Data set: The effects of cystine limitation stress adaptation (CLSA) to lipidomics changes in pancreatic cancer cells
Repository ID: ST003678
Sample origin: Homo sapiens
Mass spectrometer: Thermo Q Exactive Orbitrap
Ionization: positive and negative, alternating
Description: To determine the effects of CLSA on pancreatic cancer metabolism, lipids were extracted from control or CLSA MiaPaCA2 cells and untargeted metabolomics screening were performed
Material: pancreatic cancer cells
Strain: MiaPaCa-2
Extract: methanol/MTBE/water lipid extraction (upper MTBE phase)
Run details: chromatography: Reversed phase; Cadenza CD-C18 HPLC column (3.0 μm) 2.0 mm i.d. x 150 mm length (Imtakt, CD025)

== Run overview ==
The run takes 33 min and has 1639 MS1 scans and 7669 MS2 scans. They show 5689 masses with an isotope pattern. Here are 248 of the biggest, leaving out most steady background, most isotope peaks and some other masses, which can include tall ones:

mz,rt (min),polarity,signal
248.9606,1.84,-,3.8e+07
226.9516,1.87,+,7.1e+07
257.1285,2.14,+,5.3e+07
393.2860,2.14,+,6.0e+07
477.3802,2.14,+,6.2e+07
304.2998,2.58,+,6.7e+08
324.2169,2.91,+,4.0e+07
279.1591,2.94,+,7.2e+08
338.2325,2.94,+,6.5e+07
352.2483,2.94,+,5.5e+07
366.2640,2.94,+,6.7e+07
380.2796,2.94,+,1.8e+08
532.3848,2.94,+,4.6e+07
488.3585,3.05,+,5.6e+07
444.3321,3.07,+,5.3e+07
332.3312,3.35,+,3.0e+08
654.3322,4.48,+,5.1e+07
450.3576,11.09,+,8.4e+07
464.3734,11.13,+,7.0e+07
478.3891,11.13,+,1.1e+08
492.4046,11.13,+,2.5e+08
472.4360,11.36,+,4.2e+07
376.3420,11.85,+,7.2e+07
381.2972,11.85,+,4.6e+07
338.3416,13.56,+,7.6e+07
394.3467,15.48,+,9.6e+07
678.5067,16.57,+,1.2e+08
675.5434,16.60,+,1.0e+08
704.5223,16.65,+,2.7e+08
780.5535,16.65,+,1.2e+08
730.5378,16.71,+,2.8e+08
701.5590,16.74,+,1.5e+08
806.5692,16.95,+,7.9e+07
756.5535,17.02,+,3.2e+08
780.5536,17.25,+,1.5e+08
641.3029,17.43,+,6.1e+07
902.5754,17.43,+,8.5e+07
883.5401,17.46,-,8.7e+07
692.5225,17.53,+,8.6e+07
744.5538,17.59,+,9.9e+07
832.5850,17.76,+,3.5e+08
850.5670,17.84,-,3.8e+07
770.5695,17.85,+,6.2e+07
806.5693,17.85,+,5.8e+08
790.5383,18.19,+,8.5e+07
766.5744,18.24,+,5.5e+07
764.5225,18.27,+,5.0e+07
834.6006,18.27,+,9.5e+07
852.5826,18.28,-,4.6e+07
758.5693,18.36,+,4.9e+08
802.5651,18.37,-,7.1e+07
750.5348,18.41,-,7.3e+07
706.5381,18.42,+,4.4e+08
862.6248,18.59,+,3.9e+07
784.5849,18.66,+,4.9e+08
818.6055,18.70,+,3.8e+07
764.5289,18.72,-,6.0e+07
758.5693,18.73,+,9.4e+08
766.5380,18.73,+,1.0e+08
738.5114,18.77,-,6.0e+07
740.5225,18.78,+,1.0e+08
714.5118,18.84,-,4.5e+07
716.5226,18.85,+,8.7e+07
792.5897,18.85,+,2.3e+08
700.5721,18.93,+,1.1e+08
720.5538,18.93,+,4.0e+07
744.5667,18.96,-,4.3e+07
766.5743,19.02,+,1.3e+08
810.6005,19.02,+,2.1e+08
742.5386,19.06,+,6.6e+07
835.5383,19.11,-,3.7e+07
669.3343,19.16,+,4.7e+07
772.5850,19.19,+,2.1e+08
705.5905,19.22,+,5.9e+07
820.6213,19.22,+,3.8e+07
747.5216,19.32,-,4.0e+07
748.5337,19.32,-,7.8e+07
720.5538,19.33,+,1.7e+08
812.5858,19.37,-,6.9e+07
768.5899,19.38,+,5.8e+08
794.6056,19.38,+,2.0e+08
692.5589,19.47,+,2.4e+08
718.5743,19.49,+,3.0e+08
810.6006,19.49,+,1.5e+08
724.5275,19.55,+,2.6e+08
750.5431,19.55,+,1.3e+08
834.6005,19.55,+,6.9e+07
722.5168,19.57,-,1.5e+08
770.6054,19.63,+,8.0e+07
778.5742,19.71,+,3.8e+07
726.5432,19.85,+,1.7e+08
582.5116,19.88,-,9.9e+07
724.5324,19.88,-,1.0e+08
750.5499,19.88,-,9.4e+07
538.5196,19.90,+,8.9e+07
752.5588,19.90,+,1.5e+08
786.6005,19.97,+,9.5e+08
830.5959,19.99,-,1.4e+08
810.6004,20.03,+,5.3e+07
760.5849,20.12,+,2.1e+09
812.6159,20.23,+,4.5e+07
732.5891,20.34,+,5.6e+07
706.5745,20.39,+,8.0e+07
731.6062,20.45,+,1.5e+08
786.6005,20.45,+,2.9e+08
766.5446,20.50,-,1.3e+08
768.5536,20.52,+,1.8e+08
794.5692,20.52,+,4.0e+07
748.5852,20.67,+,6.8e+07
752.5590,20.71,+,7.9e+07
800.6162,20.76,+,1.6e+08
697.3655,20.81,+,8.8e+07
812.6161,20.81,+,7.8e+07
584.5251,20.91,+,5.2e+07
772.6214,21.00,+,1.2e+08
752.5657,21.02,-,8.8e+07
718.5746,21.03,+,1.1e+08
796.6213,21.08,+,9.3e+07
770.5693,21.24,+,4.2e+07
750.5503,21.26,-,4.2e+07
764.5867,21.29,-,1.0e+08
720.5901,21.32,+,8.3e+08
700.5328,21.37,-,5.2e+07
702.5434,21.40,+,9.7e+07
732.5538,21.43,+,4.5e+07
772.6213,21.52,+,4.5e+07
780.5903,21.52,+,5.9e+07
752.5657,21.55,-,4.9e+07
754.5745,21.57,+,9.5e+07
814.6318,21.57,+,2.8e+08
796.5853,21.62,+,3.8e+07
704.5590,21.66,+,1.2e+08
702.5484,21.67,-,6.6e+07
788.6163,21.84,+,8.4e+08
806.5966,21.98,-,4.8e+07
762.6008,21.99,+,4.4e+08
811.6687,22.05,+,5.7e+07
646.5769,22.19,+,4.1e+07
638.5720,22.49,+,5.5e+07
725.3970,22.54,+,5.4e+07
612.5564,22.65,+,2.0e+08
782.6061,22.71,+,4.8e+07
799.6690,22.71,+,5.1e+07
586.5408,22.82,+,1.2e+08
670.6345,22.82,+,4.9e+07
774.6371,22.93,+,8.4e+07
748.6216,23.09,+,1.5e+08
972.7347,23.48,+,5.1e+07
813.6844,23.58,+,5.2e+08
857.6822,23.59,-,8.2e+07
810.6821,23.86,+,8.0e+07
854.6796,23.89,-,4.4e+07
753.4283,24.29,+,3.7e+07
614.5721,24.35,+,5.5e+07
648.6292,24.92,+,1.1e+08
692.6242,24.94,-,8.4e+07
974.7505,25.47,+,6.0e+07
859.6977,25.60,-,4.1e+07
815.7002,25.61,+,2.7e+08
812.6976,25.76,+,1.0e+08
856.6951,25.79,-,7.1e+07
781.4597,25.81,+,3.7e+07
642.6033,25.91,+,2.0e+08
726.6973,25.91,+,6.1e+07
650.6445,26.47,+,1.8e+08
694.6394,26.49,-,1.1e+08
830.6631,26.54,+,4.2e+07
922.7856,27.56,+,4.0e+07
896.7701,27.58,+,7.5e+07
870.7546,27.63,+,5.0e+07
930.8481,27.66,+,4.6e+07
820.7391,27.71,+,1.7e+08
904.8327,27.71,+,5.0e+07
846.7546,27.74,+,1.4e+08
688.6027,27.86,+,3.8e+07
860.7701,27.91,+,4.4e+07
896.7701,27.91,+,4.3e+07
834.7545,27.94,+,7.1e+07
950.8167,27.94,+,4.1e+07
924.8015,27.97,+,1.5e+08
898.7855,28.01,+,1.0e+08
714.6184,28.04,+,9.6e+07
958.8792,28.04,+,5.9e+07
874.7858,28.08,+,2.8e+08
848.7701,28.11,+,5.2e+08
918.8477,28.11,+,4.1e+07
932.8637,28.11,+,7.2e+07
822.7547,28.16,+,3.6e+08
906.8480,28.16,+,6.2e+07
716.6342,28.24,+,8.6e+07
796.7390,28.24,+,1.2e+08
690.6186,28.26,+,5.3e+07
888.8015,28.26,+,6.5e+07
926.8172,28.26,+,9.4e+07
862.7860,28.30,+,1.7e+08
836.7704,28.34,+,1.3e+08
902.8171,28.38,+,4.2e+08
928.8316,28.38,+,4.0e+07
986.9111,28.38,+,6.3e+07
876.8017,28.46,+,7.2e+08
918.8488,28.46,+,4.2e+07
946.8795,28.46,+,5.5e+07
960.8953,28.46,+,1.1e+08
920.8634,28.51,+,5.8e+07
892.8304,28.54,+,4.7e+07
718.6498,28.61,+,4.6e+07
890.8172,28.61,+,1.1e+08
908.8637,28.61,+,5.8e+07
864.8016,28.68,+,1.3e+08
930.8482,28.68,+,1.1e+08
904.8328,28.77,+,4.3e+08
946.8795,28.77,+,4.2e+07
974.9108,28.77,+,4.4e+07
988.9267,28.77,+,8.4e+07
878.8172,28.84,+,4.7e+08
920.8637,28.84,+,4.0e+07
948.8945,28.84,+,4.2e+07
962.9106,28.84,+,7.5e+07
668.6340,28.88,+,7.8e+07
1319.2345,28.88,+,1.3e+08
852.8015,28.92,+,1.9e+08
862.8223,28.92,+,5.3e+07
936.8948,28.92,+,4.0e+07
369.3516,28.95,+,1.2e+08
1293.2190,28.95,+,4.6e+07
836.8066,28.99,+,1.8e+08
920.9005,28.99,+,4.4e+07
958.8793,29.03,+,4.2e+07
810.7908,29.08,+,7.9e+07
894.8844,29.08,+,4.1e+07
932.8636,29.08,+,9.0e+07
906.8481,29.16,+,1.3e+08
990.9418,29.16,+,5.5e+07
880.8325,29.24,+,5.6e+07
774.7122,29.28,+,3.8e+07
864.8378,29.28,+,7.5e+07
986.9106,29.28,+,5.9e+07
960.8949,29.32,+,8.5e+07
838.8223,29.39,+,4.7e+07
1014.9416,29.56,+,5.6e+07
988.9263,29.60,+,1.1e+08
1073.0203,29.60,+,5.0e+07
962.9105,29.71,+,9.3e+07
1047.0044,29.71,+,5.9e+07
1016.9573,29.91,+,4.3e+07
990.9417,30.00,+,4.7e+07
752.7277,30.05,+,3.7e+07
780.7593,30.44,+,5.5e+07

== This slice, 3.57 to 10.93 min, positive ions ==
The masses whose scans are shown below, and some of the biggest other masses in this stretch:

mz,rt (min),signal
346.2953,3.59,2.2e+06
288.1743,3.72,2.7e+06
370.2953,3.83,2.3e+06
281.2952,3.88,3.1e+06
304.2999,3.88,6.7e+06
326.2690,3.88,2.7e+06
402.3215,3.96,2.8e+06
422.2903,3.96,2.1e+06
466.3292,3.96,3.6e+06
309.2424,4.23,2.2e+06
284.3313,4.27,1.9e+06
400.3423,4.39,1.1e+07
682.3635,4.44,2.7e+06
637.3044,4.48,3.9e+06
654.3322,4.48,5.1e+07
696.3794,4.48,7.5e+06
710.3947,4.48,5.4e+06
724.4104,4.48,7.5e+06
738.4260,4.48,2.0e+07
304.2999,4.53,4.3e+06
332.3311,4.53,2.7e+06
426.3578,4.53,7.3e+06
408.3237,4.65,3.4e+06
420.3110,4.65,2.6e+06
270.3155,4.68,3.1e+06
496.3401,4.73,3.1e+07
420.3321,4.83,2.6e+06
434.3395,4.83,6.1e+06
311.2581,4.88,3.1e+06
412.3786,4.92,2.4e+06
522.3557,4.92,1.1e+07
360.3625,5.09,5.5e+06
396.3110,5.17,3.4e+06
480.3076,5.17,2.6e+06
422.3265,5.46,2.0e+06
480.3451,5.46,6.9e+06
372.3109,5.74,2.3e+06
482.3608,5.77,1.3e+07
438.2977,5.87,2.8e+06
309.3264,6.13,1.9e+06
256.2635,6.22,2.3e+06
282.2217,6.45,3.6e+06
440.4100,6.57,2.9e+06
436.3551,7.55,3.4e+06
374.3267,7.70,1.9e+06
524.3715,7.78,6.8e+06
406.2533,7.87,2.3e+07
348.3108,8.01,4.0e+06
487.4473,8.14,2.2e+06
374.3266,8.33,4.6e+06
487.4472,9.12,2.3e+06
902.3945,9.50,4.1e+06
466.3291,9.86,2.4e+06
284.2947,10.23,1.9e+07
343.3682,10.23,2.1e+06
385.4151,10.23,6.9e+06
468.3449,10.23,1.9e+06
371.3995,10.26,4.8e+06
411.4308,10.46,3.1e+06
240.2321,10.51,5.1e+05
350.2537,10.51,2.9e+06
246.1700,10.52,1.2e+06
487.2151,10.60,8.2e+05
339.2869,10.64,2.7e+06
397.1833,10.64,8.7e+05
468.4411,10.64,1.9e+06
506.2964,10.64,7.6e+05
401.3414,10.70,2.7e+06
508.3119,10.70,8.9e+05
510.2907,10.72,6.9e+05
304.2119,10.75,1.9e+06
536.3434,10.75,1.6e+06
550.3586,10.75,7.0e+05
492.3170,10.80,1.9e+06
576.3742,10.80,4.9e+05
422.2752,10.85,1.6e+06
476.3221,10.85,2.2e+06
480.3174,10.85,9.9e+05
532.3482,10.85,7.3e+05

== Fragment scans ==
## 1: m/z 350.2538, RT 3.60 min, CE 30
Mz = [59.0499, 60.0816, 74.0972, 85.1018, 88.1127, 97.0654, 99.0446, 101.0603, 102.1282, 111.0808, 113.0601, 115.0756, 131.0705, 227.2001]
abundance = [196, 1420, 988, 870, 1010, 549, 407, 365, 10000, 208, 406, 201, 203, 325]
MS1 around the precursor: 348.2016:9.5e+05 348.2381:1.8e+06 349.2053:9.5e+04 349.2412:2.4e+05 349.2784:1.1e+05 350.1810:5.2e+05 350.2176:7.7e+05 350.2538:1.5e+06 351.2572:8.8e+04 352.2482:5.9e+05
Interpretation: Tentative composition C17H36NO6+. (p = 0.73).
Fragment ions:
- 113.0601 C6H9O2+
- 99.0446 C5H7O2+
- 97.0654 C6H9O+
- 85.1018 C6H13+

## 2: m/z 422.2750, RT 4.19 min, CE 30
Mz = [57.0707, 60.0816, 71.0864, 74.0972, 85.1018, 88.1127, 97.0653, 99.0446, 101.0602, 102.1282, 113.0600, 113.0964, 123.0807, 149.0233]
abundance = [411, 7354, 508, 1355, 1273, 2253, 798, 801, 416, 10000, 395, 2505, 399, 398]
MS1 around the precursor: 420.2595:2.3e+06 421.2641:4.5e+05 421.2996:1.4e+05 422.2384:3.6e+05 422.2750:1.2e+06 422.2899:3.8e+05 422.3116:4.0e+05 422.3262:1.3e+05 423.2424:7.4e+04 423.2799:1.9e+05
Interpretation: Tentative formulas, best first: C20H40NO8+, score 0.86. If C20H40NO8+: fragment formulas: 113.0964 C7H13O+, 101.0602 C5H9O2+, 99.0446 C5H7O2+, 97.0653 C6H9O+, 85.1018 C6H13+, 71.0864 C5H11+, 57.0707 C4H9+. The spectrum may be mixed.

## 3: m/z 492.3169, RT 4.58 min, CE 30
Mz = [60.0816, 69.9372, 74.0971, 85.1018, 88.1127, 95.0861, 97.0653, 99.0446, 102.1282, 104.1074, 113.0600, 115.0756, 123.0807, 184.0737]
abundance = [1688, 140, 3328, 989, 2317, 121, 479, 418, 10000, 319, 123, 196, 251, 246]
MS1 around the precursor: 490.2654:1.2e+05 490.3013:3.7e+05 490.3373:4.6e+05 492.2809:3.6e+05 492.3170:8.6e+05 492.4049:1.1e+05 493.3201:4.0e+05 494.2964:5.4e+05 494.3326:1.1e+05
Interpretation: Tentative formulas, best first: C24H46NO9+, score 0.84. If C24H46NO9+: fragments: 99.0446 C5H7O2+, 97.0653 C6H9O+, 85.1018 C6H13+.

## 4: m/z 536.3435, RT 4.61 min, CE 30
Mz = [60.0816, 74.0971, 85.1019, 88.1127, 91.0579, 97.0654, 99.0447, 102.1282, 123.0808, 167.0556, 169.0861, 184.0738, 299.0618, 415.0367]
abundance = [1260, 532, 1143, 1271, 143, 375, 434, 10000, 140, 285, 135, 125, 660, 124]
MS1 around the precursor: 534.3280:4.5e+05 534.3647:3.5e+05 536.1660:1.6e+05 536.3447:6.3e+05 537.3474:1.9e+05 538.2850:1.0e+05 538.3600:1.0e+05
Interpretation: Tentative formulas, best first: C26H50NO10+, score 0.88. If C26H50NO10+: assigned product ions: 99.0447 C5H7O2+, 85.1019 C6H13+.

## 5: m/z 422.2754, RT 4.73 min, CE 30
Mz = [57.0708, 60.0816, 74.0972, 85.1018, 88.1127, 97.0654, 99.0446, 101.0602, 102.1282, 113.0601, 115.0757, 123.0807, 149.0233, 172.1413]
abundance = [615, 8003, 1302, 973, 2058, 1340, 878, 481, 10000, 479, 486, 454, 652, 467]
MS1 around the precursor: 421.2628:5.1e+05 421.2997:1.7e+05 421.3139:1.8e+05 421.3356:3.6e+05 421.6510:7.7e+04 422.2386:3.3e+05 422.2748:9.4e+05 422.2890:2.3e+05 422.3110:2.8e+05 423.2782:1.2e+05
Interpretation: Tentative composition C20H40NO8+. This spectrum alone may not be enough to confirm it. (p = 0.74).
Fragment ions:
- 149.0233 C8H5O3+
- 123.0807 C8H11O+
- 115.0757 C6H11O2+
- 113.0601 C6H9O2+
- 101.0602 C5H9O2+
- 99.0446 C5H7O2+
- 97.0654 C6H9O+
- 85.1018 C6H13+
- 57.0708 C4H9+

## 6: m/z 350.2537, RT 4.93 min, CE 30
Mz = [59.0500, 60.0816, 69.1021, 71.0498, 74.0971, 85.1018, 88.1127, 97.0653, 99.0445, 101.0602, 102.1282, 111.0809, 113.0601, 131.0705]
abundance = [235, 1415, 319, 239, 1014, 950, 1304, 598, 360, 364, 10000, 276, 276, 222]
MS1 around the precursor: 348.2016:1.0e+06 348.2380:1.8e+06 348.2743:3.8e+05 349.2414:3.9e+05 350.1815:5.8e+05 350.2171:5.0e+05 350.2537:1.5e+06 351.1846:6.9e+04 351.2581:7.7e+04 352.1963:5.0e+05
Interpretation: Tentative composition C17H36NO6+. (p = 0.73).
Fragment ions:
- 97.0653 C6H9O+
- 85.1018 C6H13+

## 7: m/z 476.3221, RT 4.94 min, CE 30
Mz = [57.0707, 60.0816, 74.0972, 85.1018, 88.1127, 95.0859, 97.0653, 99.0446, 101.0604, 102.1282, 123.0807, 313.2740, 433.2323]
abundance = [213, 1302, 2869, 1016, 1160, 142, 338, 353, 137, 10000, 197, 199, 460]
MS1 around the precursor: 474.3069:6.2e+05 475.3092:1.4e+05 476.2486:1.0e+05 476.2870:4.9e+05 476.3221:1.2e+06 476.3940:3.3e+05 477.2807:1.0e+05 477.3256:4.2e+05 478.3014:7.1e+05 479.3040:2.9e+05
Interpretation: Tentative formulas, best first: C24H46NO8+, score 0.86. Low-mass fragments fit 102.1282 C6H16N+, 88.1127 C5H14N+, 85.1018 C6H13+, 74.0972 C4H12N+, 60.0816 C3H10N+.

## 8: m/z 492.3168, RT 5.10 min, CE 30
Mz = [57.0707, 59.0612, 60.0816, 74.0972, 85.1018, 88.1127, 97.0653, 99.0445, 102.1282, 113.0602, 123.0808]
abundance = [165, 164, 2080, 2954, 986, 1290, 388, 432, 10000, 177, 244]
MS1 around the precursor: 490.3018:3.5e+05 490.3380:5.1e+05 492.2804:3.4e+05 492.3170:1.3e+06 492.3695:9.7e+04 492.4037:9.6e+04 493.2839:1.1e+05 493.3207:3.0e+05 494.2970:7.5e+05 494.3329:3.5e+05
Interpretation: Tentative formulas, best first: C24H46NO9+, score 0.90. If C24H46NO9+: peaks explained: 99.0445 C5H7O2+, 85.1018 C6H13+.

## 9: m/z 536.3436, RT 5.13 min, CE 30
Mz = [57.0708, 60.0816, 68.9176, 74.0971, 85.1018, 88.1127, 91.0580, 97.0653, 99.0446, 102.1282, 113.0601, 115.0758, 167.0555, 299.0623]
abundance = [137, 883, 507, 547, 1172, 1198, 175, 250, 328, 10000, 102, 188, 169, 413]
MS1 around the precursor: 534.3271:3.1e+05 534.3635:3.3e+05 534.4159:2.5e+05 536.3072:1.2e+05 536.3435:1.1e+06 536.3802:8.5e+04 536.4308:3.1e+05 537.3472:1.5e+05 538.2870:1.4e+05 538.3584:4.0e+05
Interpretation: Tentative formulas, best first: C26H50NO10+, score 0.85. Low-mass fragments fit 102.1282 C6H16N+, 88.1127 C5H14N+, 85.1018 C6H13+, 74.0971 C4H12N+, 60.0816 C3H10N+.

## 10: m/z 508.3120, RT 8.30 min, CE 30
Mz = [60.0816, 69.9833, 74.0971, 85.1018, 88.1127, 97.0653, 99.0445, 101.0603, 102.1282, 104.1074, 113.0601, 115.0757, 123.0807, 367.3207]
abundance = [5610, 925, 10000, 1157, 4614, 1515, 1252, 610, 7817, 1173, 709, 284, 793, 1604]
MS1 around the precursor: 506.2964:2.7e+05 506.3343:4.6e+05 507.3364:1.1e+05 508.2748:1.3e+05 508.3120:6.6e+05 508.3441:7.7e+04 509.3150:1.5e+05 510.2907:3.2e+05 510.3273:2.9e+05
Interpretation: Tentative formulas, best first: C24H46NO10+, score 0.87. If C24H46NO10+: fragment formulas: 367.3207 C23H43O3+, 123.0807 C8H11O+, 113.0601 C6H9O2+, 101.0603 C5H9O2+, 99.0445 C5H7O2+, 97.0653 C6H9O+, 85.1018 C6H13+.

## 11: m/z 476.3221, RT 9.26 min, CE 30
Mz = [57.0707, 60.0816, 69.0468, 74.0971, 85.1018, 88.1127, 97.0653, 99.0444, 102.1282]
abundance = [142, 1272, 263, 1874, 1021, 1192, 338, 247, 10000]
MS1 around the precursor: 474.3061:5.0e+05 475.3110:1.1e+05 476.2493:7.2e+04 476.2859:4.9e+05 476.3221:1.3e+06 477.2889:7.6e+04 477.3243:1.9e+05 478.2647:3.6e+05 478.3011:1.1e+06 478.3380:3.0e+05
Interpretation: Tentative formulas, best first: C24H46NO8+, score 0.87. If C24H46NO8+: assigned ions: 102.1282 C6H16N+, 88.1127 C5H14N+, 85.1018 C6H13+, 74.0971 C4H12N+, 60.0816 C3H10N+.

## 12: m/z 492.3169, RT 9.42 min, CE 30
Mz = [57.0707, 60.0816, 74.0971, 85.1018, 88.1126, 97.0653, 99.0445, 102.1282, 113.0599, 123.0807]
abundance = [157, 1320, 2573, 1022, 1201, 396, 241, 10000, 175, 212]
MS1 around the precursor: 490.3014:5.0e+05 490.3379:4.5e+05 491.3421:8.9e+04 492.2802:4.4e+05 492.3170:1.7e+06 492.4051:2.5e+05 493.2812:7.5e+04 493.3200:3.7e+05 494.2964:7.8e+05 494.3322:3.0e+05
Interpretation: Level 4: C24H46NO9+.
Fragment ions:
- 85.1018 C6H13+

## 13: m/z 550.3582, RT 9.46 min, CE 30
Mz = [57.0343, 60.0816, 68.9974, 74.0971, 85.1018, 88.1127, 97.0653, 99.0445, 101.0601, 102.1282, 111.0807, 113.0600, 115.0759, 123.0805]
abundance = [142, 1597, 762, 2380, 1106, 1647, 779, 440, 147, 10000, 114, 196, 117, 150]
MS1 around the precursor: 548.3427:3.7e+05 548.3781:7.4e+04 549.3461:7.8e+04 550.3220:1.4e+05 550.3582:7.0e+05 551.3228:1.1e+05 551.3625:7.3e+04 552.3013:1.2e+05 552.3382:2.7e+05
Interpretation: Tentative formulas, best first: C27H52NO10+, score 0.81. If C27H52NO10+: assigned product ions: 99.0445 C5H7O2+, 97.0653 C6H9O+, 85.1018 C6H13+, 68.9974 C3HO2+.

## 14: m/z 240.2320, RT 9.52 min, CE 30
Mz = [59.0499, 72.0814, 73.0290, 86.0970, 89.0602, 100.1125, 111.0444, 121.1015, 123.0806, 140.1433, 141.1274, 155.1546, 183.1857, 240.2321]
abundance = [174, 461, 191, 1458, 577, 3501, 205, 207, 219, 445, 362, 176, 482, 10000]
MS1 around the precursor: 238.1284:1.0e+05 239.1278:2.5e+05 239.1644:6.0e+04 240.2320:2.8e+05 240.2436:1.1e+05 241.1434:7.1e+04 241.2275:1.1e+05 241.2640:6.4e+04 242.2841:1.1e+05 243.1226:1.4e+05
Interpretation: Ion C15H30NO+, likely [M+H]+ of C15H29NO; structure open. (p = 0.74).
Fragment ions:
- 240.2321 C15H30NO+ (precursor)
- 141.1274 C9H17O+ (loss of C6H13N)
- 140.1433 C9H18N+ (loss of C6H12O)
- 123.0806 C8H11O+
- 121.1015 C9H13+
- 100.1125 C6H14N+ (loss of C9H16O)
- 86.0970 C5H12N+ (loss of C10H18O)
- 72.0814 C4H10N+ (loss of C11H20O)
- 59.0499 C3H7O+ (loss of C12H23N)

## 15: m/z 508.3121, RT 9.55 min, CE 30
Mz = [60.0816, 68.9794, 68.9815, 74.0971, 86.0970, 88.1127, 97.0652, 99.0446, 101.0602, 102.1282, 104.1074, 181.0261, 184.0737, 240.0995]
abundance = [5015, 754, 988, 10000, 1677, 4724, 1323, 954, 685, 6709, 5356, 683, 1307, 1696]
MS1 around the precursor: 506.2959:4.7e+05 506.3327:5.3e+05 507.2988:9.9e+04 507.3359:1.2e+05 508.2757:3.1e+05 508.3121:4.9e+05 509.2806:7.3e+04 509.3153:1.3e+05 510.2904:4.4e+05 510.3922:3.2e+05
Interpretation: Tentative formulas, best first: C24H46NO10+, score 0.80. If C24H46NO10+: assigned product ions: 101.0602 C5H9O2+, 99.0446 C5H7O2+, 97.0652 C6H9O+.

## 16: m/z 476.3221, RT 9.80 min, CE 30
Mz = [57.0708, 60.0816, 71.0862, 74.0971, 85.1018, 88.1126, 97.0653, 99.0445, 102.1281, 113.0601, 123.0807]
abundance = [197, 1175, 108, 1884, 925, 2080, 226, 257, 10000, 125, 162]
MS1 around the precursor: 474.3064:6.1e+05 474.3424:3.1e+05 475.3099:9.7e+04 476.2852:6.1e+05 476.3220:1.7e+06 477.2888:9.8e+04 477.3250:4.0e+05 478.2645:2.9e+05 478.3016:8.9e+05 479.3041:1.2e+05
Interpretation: Tentative formulas, best first: C24H46NO8+, score 0.89. Low-mass fragments fit 102.1281 C6H16N+, 88.1126 C5H14N+, 85.1018 C6H13+, 74.0971 C4H12N+, 60.0816 C3H10N+.

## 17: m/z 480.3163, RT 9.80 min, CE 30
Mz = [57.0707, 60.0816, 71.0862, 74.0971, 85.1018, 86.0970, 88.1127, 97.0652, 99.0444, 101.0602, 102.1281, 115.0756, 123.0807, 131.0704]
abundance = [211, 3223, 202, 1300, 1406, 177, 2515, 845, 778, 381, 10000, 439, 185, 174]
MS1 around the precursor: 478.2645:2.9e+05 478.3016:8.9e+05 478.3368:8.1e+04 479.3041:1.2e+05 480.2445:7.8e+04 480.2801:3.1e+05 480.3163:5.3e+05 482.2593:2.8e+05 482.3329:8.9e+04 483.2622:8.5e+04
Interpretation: Tentative formulas, best first: C23H46NO9+, score 0.74. If C23H46NO9+: assigned ions: 115.0756 C6H11O2+, 99.0444 C5H7O2+, 97.0652 C6H9O+, 85.1018 C6H13+.

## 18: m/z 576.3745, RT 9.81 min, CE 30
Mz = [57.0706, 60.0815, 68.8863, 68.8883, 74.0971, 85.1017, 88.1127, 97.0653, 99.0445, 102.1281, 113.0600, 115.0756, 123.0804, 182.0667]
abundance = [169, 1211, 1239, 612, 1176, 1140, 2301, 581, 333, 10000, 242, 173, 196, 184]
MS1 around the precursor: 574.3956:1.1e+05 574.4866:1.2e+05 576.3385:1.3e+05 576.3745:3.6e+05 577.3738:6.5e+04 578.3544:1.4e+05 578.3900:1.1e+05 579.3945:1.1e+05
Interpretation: Tentative formulas, best first: C29H54NO10+, score 0.81. If C29H54NO10+: assigned ions: 97.0653 C6H9O+, 85.1017 C6H13+.

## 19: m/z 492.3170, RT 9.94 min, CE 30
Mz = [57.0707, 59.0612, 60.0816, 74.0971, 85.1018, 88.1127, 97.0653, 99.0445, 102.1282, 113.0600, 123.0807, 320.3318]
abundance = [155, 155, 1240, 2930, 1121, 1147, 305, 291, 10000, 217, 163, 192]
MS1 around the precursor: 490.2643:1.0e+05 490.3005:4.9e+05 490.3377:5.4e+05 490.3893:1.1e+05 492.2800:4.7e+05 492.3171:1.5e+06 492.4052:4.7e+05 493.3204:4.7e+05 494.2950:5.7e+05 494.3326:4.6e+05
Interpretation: Tentative formulas, best first: C24H46NO9+, score 0.88. Low-mass fragments fit 102.1282 C6H16N+, 88.1127 C5H14N+, 85.1018 C6H13+, 74.0971 C4H12N+, 60.0816 C3H10N+.

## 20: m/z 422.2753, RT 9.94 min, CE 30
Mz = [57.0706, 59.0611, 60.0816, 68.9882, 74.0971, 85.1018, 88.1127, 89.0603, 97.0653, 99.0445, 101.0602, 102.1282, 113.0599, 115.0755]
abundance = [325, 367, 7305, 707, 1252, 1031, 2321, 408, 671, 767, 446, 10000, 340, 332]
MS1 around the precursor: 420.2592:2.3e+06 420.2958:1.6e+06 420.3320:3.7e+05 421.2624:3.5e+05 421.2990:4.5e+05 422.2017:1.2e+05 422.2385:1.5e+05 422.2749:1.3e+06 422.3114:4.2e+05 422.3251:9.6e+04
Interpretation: Tentative formulas, best first: C20H40NO8+, score 0.82. If C20H40NO8+: peaks explained: 101.0602 C5H9O2+, 99.0445 C5H7O2+, 97.0653 C6H9O+, 89.0603 C4H9O2+, 85.1018 C6H13+.

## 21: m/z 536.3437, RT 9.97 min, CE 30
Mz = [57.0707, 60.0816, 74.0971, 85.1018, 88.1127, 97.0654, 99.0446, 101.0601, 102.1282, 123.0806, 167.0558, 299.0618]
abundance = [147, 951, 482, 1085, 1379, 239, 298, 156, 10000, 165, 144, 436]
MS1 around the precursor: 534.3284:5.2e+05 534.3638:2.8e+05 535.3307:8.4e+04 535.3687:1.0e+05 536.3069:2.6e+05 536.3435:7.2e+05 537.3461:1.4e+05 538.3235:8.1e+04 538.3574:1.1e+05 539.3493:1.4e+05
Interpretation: Tentative formulas, best first: C26H50NO10+, score 0.87. Low-mass fragments fit 102.1282 C6H16N+, 88.1127 C5H14N+, 85.1018 C6H13+, 60.0816 C3H10N+.

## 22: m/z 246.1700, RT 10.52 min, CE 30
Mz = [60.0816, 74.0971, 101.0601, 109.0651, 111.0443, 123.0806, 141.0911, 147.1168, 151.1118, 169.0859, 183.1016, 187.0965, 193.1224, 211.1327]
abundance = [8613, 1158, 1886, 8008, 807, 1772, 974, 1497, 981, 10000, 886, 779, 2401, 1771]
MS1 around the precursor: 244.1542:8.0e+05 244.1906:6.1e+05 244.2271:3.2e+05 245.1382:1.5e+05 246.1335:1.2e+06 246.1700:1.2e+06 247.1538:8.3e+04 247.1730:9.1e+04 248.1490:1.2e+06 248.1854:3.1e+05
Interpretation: Ion formula C12H24NO4+; adduct and structure open. (p = 0.99).
Fragment ions:
- 211.1327 C12H19O3+ (loss of H2O + NH3)
- 193.1224 C12H17O2+ (loss of 2 H2O + NH3)
- 187.0965 C9H15O4+ (loss of C3H9N)
- 183.1016 C10H15O3+
- 169.0859 C9H13O3+
- 151.1118 C10H15O+
- 147.1168 C11H15+
- 141.0911 C8H13O2+ (loss of C4H11NO2)
- 123.0806 C8H11O+
- 111.0443 C6H7O2+
- 109.0651 C7H9O+
- 101.0601 C5H9O2+ (loss of C7H15NO2)

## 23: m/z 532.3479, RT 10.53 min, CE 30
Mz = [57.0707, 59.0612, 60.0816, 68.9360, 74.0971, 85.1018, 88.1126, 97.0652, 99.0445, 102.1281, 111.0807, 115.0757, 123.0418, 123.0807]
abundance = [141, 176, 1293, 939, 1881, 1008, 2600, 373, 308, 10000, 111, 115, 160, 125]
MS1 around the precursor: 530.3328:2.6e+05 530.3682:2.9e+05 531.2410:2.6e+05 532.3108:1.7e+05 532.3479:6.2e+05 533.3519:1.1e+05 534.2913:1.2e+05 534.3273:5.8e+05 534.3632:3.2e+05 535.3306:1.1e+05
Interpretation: Tentative formulas, best first: C27H50NO9+, score 0.84. Low-mass fragments fit 102.1281 C6H16N+, 88.1126 C5H14N+, 85.1018 C6H13+, 74.0971 C4H12N+, 60.0816 C3H10N+.

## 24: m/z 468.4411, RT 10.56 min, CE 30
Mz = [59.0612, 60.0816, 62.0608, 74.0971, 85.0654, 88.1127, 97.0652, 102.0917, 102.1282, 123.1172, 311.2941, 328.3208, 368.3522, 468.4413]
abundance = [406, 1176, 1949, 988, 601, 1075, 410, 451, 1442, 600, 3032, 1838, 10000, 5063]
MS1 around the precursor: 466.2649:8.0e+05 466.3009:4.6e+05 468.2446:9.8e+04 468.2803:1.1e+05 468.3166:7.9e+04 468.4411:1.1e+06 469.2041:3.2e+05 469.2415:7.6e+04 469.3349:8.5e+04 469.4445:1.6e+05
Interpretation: [M+H]+ of C29H57NO3; a weak lead is CCCCCCCCCCCCCCCCCC(=O)OCCN1C(C)(C)CC(O)CC1(C)C or something close to it. (p = 0.69).
Fragment ions:
- 468.4413 C29H58NO3+ (precursor)
- 368.3522 C23H46NO2+ (loss of C6H12O)
- 328.3208 C20H42NO2+ (loss of C9H16O)
- 311.2941 C20H39O2+ (loss of C9H19NO)
- 123.1172 C9H15+
- 102.1282 C6H16N+
- 102.0917 C5H12NO+
- 97.0652 C6H9O+
- 88.1127 C5H14N+
- 85.0654 C5H9O+
- 74.0971 C4H12N+
- 62.0608 C2H8NO+
- 60.0816 C3H10N+

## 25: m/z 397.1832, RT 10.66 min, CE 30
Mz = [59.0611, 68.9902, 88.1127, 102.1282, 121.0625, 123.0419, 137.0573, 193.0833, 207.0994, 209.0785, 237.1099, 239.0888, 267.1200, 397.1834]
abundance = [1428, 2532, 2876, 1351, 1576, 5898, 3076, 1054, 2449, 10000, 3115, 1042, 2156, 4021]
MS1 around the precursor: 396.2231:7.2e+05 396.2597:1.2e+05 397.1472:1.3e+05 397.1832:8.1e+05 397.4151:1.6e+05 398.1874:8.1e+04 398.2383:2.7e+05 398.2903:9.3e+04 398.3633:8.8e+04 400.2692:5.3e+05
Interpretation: Ion C18H30NaO8+, likely [M+Na]+ of C18H30O8; structure open. (p = 0.93).
Fragment ions:
- 397.1834 C18H30NaO8+ (precursor)
- 267.1200 C12H20NaO5+ (loss of C6H10O3)
- 239.0888 C10H16NaO5+ (loss of C8H14O3)
- 237.1099 C11H18NaO4+ (loss of C7H12O4)
- 209.0785 C9H14NaO4+ (loss of C9H16O4)
- 207.0994 C10H16NaO3+ (loss of C8H14O5)
- 193.0833 C9H14NaO3+
- 137.0573 C6H10NaO2+
- 123.0419 C5H8NaO2+
- 121.0625 C6H10NaO+

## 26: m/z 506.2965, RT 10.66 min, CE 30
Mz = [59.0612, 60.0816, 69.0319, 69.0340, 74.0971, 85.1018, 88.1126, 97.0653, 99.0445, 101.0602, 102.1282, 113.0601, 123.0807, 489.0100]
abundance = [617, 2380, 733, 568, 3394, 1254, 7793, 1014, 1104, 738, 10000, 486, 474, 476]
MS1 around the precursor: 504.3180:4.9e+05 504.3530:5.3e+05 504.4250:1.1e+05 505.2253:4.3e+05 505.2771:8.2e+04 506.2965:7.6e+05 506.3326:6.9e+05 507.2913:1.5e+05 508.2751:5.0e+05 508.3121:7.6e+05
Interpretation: Tentative formulas, best first: C24H44NO10+, score 0.78. If C24H44NO10+: assigned ions: 123.0807 C8H11O+, 113.0601 C6H9O2+, 101.0602 C5H9O2+, 99.0445 C5H7O2+, 97.0653 C6H9O+, 85.1018 C6H13+, 69.0340 C4H5O+.

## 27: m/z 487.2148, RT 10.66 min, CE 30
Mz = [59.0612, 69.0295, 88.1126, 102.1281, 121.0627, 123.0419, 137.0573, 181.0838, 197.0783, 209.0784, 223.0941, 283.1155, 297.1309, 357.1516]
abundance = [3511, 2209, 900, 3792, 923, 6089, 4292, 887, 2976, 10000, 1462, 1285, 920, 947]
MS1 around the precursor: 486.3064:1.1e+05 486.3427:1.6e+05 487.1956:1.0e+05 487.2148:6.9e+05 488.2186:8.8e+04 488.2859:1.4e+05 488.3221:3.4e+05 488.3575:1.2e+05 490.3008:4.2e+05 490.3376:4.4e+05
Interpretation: Tentative composition C21H36NaO11+. Another ion of the same compound would help confirm this. (p = 0.83).
Fragment ions:
- 357.1516 C15H26NaO8+ (loss of C6H10O3)
- 297.1309 C13H22NaO6+ (loss of C8H14O5)
- 283.1155 C12H20NaO6+
- 223.0941 C10H16NaO4+
- 209.0784 C9H14NaO4+
- 197.0783 C8H14NaO4+
- 181.0838 C8H14NaO3+
- 137.0573 C6H10NaO2+
- 123.0419 C5H8NaO2+
- 121.0627 C6H10NaO+

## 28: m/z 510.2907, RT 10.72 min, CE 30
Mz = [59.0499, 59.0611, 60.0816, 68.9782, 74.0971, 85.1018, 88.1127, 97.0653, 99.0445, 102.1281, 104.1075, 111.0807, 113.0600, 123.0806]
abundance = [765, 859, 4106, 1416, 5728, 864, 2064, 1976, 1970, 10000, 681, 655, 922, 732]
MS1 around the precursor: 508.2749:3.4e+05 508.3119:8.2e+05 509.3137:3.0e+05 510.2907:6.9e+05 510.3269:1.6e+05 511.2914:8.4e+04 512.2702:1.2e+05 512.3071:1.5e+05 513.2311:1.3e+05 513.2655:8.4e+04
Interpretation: Tentative formulas, best first: C23H44NO11+, score 0.82. If C23H44NO11+: assigned product ions: 123.0806 C8H11O+, 113.0600 C6H9O2+, 111.0807 C7H11O+, 99.0445 C5H7O2+, 97.0653 C6H9O+, 85.1018 C6H13+, 59.0499 C3H7O+.

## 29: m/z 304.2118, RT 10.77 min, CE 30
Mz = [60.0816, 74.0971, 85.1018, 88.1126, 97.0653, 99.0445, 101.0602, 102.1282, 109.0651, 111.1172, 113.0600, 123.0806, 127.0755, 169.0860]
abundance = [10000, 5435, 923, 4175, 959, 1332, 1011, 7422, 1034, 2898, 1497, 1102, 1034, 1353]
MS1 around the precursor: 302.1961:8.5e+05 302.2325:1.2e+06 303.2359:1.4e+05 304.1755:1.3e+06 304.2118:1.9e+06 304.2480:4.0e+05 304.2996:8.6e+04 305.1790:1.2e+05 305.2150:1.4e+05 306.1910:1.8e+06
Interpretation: Tentative composition C15H30NO5+. This spectrum alone may not be enough to confirm it. (p = 0.76).
Fragment ions:
- 127.0755 C7H11O2+ (loss of C8H19NO3)
- 123.0806 C8H11O+
- 113.0600 C6H9O2+ (loss of C9H21NO3)
- 111.1172 C8H15+ (loss of C7H15NO5)
- 109.0651 C7H9O+
- 101.0602 C5H9O2+
- 99.0445 C5H7O2+
- 97.0653 C6H9O+
- 85.1018 C6H13+

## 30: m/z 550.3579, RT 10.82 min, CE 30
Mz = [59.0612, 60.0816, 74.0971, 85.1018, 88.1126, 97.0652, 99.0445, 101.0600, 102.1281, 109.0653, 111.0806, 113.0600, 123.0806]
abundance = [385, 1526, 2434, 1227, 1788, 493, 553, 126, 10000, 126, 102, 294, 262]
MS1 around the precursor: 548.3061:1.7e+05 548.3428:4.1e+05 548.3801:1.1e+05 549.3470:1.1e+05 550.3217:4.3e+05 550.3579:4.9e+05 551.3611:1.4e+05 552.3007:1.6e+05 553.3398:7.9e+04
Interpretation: Tentative formulas, best first: C27H52NO10+, score 0.70. If C27H52NO10+: peaks explained: 99.0445 C5H7O2+, 97.0652 C6H9O+, 85.1018 C6H13+.

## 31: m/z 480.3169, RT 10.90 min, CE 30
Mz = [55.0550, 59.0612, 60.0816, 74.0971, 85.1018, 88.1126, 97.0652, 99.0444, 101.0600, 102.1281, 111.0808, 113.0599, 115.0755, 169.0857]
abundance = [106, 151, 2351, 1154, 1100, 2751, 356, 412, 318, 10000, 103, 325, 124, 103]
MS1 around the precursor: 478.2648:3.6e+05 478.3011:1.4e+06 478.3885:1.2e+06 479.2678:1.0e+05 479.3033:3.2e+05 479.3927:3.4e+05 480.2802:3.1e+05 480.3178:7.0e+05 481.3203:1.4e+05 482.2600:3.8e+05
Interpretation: The ion is best explained as C23H46NO9+.
Fragment ions:
- 99.0444 C5H7O2+
- 85.1018 C6H13+

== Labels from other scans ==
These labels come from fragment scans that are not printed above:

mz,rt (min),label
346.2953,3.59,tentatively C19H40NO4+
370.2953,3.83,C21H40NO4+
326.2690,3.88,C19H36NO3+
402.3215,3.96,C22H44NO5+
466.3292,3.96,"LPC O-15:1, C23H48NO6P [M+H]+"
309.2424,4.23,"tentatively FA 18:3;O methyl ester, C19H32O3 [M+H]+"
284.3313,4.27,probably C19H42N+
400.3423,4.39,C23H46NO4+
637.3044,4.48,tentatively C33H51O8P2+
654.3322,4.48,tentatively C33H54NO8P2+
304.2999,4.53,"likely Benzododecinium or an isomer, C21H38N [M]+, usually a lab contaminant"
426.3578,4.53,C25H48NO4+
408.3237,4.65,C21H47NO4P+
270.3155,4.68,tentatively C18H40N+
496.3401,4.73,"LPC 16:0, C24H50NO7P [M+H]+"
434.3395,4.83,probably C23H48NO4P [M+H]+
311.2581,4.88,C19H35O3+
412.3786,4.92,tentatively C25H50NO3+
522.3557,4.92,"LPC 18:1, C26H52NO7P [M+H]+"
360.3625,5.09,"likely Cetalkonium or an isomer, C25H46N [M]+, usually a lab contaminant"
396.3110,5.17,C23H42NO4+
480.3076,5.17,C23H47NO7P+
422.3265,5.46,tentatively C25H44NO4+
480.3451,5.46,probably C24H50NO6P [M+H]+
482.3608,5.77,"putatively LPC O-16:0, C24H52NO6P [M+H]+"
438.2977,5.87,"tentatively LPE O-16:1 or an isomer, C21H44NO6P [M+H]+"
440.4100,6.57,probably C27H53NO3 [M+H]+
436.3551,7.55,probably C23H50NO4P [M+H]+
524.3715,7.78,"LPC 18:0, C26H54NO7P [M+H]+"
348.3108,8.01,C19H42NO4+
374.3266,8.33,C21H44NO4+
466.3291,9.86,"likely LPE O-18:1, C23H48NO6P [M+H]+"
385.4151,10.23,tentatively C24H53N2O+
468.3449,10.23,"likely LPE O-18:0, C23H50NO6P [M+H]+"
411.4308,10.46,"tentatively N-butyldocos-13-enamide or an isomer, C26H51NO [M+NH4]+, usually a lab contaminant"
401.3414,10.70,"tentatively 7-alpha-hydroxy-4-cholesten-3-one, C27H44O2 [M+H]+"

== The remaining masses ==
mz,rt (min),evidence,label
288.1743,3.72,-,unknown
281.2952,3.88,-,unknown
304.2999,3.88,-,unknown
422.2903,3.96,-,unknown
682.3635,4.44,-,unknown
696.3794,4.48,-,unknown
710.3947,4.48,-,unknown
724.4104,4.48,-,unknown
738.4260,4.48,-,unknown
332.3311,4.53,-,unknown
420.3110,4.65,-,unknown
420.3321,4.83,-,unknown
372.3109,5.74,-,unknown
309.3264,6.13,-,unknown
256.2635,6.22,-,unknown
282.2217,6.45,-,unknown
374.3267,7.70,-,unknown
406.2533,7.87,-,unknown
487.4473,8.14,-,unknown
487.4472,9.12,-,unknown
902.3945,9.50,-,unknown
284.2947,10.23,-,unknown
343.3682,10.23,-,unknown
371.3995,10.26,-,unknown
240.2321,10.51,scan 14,probably C15H29NO [M+H]+
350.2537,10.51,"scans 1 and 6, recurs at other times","tentatively C17H36NO6+ (perhaps background, or a peak's tail)"
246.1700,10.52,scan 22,C12H24NO4+
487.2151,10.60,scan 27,tentatively C21H36NaO11+
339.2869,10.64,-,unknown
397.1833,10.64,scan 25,probably C18H30O8 [M+Na]+
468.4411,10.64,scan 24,"tentatively CCCCCCCCCCCCCCCCCC(=O)OCCN1C(C)(C)CC(O)CC1(C)C or an isomer, C29H57NO3 [M+H]+, usually a lab contaminant"
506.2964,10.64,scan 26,unknown
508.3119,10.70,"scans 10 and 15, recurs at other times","unknown (perhaps background, or a peak's tail)"
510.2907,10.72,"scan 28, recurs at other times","unknown (perhaps background, or a peak's tail)"
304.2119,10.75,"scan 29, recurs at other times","tentatively C15H30NO5+ (perhaps background, or a peak's tail)"
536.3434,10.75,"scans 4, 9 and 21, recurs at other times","unknown (perhaps background, or a peak's tail)"
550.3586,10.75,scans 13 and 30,unknown
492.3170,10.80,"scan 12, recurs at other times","C24H46NO9+ (perhaps background, or a peak's tail)"
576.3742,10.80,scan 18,unknown
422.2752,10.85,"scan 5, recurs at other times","tentatively C20H40NO8+ (perhaps background, or a peak's tail)"
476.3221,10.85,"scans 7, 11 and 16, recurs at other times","unknown (perhaps background, or a peak's tail)"
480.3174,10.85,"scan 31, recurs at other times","C23H46NO9+ (perhaps background, or a peak's tail)"
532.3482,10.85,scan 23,unknown